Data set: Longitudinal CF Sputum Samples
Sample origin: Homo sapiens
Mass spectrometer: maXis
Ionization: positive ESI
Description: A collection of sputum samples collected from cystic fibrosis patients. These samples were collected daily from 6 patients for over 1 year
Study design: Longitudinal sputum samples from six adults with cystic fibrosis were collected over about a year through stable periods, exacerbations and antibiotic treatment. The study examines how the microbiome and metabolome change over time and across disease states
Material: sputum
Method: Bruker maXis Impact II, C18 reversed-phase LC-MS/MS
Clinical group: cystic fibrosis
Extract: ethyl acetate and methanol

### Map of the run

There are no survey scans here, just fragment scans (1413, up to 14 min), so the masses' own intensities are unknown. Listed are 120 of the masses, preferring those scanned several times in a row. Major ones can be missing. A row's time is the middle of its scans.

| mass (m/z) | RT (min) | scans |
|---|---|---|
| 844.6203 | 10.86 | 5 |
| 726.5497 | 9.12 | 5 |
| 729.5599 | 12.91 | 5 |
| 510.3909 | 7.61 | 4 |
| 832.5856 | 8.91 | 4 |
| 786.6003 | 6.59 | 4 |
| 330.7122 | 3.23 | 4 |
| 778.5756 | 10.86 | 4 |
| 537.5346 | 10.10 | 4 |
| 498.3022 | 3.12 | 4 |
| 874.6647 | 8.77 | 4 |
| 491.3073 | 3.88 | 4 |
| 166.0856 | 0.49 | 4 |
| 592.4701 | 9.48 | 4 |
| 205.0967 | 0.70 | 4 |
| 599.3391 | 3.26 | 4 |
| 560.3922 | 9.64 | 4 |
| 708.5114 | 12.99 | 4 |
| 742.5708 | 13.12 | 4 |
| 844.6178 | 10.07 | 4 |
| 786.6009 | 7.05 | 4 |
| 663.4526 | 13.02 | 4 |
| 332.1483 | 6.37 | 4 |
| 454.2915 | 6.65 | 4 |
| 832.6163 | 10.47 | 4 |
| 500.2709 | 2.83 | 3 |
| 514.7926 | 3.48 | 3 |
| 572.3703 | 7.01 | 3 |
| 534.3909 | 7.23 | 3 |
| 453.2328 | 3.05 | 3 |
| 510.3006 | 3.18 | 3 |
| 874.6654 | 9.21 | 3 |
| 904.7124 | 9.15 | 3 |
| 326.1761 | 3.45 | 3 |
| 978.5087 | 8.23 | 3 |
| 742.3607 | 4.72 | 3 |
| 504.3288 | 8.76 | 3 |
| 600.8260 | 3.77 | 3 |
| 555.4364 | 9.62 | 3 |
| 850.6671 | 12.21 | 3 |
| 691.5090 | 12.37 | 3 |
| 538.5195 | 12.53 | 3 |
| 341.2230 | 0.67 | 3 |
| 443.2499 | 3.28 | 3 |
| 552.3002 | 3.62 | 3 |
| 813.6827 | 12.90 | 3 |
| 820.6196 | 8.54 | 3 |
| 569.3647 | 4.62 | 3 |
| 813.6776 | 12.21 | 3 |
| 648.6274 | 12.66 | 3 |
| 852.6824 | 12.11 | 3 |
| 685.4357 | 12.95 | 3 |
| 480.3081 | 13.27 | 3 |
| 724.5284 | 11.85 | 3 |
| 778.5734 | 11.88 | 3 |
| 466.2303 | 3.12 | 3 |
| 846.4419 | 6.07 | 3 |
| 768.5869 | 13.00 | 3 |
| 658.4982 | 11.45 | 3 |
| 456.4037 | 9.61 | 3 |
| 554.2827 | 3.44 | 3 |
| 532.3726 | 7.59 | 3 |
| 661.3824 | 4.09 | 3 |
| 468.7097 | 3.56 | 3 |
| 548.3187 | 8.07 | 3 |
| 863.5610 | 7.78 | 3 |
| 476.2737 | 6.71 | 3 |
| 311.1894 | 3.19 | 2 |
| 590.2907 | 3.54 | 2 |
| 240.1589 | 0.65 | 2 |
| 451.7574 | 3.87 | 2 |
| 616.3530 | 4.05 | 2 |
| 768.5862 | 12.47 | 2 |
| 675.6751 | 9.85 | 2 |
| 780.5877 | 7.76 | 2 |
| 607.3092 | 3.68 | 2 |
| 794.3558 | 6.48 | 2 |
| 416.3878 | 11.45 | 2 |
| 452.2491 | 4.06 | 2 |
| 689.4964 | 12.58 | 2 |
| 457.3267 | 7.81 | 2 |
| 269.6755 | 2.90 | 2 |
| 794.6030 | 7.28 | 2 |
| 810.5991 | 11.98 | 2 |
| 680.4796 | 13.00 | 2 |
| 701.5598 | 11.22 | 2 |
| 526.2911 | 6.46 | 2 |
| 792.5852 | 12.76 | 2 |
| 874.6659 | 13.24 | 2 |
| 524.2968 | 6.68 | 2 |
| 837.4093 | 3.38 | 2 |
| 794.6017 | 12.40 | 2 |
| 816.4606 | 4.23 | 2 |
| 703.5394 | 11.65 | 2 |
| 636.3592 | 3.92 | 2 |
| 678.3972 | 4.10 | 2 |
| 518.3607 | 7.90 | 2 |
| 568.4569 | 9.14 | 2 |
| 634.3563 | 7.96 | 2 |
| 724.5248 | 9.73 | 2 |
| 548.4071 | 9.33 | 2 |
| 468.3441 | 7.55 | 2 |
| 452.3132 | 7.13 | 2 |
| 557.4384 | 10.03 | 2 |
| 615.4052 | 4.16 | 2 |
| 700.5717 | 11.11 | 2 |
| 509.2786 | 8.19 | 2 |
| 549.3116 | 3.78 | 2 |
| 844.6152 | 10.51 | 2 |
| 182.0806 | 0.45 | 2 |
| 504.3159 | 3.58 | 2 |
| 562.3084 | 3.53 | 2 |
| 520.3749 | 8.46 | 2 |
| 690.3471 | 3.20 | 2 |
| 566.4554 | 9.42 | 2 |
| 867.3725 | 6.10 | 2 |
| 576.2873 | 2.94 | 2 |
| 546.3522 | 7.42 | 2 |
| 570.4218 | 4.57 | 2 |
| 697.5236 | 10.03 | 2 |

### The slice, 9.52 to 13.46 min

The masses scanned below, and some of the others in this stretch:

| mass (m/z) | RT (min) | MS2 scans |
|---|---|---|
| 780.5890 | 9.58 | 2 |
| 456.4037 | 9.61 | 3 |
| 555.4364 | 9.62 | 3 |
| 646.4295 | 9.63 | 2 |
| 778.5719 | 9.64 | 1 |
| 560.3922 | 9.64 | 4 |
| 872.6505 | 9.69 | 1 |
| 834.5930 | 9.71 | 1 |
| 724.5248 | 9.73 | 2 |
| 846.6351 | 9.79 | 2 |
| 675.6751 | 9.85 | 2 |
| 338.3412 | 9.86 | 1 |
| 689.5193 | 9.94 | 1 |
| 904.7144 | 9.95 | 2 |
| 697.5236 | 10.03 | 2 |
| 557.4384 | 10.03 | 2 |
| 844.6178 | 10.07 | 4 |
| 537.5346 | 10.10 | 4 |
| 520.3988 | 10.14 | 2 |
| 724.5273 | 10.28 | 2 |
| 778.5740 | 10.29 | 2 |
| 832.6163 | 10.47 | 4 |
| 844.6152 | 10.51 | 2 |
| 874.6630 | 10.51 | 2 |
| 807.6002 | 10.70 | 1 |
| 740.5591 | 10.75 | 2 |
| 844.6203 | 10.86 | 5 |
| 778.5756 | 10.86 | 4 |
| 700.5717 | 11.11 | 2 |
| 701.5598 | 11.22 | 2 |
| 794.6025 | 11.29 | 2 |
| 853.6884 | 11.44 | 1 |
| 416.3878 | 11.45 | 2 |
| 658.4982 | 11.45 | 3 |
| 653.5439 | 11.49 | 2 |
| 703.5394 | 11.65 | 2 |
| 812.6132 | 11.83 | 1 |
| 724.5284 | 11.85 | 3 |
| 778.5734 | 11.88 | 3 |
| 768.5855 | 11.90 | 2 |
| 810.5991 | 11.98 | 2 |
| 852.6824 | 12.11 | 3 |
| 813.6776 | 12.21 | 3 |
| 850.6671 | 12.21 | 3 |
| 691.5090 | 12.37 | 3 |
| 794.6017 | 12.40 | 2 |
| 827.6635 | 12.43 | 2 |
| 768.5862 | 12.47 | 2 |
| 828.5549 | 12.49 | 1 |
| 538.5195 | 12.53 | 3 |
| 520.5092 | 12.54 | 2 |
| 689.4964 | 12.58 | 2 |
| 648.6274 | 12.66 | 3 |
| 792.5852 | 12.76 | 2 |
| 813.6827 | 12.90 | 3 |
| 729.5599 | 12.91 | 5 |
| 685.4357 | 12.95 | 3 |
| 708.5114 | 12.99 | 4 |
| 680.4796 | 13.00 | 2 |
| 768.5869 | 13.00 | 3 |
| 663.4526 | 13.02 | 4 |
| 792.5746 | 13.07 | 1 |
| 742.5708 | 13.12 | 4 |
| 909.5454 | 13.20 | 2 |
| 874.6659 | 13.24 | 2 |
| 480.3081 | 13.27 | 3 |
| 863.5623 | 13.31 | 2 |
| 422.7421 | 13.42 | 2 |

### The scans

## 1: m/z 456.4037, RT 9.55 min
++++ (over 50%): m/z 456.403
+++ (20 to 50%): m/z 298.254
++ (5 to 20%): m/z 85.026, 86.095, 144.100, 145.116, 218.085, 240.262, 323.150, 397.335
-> Ion formula probably C27H54NO4+.

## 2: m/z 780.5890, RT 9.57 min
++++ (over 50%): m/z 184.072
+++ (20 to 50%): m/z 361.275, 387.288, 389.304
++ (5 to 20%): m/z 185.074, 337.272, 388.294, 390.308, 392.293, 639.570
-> Mass differences fit C2H8NO4P to 639.570. Ion formula probably C45H83NO7P+.

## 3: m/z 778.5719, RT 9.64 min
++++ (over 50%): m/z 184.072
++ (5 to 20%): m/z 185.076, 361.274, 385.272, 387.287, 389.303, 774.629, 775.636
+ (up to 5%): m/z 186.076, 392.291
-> Ion C45H81NO7P+, likely [M+H]+ of C45H80NO7P; structure open.

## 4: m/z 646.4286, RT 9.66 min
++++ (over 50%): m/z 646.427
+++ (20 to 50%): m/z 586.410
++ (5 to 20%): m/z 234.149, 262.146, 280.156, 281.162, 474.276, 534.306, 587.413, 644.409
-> Ion formula probably C35H61NNaO8+.

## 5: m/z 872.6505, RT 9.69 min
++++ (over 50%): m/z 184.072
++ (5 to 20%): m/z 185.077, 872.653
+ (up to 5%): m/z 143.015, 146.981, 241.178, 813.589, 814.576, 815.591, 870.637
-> A weak lead: PC O-44:8, C52H90NO7P, [M+H]+. A better scan would help confirm this.

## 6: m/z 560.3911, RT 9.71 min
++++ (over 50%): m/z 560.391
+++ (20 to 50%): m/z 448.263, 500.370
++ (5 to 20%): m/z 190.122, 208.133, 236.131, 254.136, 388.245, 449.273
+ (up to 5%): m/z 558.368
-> Mass differences fit C2H4O2 to 500.370. Ion C31H55NNaO6+, likely [M+Na]+ of C31H55NO6; structure open.

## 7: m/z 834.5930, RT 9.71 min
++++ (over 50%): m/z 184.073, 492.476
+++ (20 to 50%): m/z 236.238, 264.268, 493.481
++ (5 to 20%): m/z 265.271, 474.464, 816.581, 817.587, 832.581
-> C44H84NO13+ fits the precursor's mass; [M+H]+ of C44H83NO13. Structure not assigned.

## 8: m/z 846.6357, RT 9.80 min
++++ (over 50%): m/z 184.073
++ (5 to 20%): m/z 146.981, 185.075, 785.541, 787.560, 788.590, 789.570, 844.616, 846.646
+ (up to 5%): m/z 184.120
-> A weak lead: PC O-42:7, C50H88NO7P, [M+H]+. A better scan would help confirm this.

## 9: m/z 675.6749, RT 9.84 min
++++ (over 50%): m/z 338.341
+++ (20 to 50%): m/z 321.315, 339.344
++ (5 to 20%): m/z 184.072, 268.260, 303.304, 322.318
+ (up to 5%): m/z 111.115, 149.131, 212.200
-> The ion is C44H87N2O2+. A better scan would help confirm this.

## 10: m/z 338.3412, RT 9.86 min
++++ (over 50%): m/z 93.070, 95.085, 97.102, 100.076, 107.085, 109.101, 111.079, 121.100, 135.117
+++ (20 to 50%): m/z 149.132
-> A weak lead: FA 22:1 amide, C22H43NO, [M+H]+.

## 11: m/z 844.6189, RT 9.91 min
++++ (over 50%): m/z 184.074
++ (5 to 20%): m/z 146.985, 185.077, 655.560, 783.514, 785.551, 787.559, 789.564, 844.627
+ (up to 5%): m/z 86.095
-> Ion formula probably C48H88NNaO7P+.

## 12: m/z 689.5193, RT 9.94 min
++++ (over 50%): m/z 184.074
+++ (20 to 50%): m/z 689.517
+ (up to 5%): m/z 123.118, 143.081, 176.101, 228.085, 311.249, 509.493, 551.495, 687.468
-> Ion formula probably C37H74N2O7P+. A better scan would help confirm this.

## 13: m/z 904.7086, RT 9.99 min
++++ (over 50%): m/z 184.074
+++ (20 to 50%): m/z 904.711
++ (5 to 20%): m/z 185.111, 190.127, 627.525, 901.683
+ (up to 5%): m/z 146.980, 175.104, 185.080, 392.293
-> Ion formula probably C54H99NO7P+. A better scan would help confirm this.

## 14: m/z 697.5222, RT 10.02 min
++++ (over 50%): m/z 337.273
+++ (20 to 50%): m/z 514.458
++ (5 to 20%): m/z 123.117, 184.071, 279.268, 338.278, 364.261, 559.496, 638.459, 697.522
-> The ion is C37H75N2NaO6P+.

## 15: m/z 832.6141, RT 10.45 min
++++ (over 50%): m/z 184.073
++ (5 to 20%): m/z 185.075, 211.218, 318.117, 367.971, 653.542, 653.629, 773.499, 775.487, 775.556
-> Ion formula probably C47H88NNaO7P+. This ion alone may not settle the call.

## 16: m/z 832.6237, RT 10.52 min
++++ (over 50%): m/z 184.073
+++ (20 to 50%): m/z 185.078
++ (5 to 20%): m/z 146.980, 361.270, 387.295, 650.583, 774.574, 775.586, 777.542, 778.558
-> Ion formula probably C49H87NO7P+. A better scan would help confirm this.

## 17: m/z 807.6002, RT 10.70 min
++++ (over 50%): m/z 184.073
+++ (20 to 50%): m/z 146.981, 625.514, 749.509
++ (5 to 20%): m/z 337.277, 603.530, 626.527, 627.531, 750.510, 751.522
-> A weak lead: SM 41:6;O3, C46H83N2O7P, [M+H]+.

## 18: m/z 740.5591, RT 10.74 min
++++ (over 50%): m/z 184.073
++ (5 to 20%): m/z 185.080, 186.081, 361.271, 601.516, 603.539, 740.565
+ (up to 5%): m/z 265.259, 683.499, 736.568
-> Level 3: PC O-34:4 | C42H78NO7P | [M+H]+.

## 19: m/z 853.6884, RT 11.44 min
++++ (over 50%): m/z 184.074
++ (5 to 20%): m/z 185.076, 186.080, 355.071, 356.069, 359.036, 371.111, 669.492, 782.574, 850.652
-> A weak lead: PC O-42:4, C50H94NO7P, [M+H]+. What was isolated is the M+1 isotope of that ion.

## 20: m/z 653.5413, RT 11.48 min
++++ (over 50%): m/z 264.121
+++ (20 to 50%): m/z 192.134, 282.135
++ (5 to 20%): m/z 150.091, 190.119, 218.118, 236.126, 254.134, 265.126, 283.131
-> Small ions: 150.091 C9H12NO+. No confident formula. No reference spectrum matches.

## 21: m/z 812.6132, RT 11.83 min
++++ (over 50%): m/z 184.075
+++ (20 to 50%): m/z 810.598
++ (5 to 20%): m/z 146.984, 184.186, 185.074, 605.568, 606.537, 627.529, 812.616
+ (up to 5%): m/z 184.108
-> [M+H]+ of PC 38:3, C46H86NO8P.

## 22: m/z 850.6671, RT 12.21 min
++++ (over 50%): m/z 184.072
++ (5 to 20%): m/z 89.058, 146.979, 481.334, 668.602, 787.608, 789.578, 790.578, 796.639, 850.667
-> [M+H]+ of PC O-42:5, C50H92NO7P.

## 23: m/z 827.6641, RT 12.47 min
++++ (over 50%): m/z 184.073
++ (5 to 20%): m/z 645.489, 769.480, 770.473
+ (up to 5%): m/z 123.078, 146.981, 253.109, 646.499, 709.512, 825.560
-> Ion formula probably C47H92N2O7P+.

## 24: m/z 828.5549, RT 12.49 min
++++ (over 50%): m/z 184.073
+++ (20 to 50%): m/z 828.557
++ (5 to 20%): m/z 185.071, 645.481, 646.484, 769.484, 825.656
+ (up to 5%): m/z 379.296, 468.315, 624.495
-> Lipid: PC 40:9 (C48H78NO8P, [M+H]+). Only the total of carbons and double bonds is known.

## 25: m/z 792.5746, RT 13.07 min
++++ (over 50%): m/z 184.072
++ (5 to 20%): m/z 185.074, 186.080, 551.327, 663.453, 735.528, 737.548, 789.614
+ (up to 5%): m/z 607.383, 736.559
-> A weak lead: PS 36:0, C42H82NO10P, [M+H]+.

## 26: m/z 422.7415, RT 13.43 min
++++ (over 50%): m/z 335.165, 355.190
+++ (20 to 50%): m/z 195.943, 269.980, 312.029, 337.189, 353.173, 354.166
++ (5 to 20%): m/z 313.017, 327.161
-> No confident formula. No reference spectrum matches.

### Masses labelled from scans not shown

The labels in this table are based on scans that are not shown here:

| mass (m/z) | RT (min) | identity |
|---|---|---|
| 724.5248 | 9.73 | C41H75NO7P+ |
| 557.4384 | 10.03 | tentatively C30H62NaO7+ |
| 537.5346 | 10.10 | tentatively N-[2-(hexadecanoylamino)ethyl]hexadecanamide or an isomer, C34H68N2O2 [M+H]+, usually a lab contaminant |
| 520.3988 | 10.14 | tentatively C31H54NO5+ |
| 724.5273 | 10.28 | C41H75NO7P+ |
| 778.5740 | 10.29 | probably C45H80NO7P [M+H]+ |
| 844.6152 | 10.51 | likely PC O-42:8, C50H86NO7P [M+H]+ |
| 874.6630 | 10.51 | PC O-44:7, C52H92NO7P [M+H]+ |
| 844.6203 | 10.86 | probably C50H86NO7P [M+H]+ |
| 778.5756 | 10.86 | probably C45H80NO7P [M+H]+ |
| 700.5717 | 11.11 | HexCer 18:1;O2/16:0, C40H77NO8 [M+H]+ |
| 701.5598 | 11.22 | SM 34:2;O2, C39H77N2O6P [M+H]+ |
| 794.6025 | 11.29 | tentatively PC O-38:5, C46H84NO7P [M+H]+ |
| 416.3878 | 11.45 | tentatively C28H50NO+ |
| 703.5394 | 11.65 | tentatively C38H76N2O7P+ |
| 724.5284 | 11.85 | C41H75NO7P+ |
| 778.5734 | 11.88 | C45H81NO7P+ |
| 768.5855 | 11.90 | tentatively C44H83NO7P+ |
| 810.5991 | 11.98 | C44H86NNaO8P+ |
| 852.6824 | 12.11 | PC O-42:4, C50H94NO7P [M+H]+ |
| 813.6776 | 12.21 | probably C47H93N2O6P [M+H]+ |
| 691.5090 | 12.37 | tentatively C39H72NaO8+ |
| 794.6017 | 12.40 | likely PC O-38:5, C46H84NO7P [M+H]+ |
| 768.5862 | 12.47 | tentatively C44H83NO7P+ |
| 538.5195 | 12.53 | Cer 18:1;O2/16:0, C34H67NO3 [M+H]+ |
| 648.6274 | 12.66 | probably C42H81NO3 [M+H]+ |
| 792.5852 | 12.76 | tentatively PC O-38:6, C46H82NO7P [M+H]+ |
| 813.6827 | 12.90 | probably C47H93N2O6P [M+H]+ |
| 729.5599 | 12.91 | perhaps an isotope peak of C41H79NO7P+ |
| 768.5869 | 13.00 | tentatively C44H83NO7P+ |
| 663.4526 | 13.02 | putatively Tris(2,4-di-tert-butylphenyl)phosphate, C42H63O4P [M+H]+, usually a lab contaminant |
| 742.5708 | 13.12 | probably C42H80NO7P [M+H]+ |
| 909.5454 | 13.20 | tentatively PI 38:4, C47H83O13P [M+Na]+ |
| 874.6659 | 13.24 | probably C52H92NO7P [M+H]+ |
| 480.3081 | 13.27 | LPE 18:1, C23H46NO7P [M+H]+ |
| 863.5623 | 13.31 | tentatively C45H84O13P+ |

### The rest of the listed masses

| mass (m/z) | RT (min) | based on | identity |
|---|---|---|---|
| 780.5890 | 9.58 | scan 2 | tentatively C45H83NO7P+ |
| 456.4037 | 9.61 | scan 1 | tentatively C27H54NO4+ |
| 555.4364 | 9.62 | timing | probably [M+NH4]+ of the molecule that gives 560.3922 (C31H55NO6) |
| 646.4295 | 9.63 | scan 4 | tentatively C35H61NNaO8+ |
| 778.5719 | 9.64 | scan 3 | probably C45H80NO7P [M+H]+ |
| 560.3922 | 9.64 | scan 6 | probably C31H55NO6 [M+Na]+ |
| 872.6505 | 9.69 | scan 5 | tentatively PC O-44:8, C52H90NO7P [M+H]+ |
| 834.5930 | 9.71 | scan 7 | probably C44H83NO13 [M+H]+ |
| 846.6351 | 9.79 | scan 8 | tentatively PC O-42:7, C50H88NO7P [M+H]+ |
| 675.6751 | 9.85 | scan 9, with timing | probably [2M+H]+ of the molecule that gives 338.3412 (tentatively FA 22:1 amide), usually a lab contaminant |
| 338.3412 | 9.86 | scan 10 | tentatively FA 22:1 amide, C22H43NO [M+H]+, usually a lab contaminant |
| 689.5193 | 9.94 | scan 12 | tentatively C37H74N2O7P+ |
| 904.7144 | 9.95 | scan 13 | tentatively C54H99NO7P+ |
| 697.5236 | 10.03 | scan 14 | C37H75N2NaO6P+ |
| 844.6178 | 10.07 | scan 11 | tentatively C48H88NNaO7P+ |
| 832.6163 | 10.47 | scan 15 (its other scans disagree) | tentatively C47H88NNaO7P+ |
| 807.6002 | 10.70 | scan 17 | tentatively SM 41:6;O3, C46H83N2O7P [M+H]+ |
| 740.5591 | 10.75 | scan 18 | PC O-34:4, C42H78NO7P [M+H]+ |
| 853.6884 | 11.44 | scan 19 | perhaps an isotope peak of C50H95NO7P+ |
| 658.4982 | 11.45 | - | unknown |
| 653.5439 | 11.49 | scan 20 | unknown |
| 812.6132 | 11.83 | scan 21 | PC 38:3, C46H86NO8P [M+H]+ |
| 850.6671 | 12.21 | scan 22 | PC O-42:5, C50H92NO7P [M+H]+ |
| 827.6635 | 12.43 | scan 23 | tentatively C47H92N2O7P+ |
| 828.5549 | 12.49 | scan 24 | PC 40:9, C48H78NO8P [M+H]+ |
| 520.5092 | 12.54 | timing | probably [M+H-H2O]+ of the molecule that gives 538.5195 (Cer 18:1;O2/16:0) |
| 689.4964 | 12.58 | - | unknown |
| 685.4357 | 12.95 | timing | probably [M+Na]+ of the molecule that gives 663.4526 (putatively Tris(2,4-di-tert-butylphenyl)phosphate), usually a lab contaminant |
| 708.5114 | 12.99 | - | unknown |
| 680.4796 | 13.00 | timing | probably [M+NH4]+ of the molecule that gives 663.4526 (putatively Tris(2,4-di-tert-butylphenyl)phosphate), usually a lab contaminant |
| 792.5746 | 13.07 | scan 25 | tentatively PS 36:0, C42H82NO10P [M+H]+ |
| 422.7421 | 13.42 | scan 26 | unknown |

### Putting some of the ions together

- At 9.64 min, 2 masses probably come from one molecule, C31H55NO6: 560.3922 [M+Na]+ and 555.4364 [M+NH4]+.
- At 9.86 min, 2 masses probably come from one molecule, tentatively FA 22:1 amide (C22H43NO), usually a lab contaminant: 338.3412 [M+H]+ and 675.6751 [2M+H]+.
- At 12.53 min, 2 masses probably come from one molecule, Cer 18:1;O2/16:0 (C34H67NO3): 538.5195 [M+H]+ and 520.5092 [M+H-H2O]+.
- At 13.02 min, 3 masses probably come from one molecule, putatively Tris(2,4-di-tert-butylphenyl)phosphate (C42H63O4P), usually a lab contaminant: 663.4526 [M+H]+, 685.4357 [M+Na]+ and 680.4796 [M+NH4]+.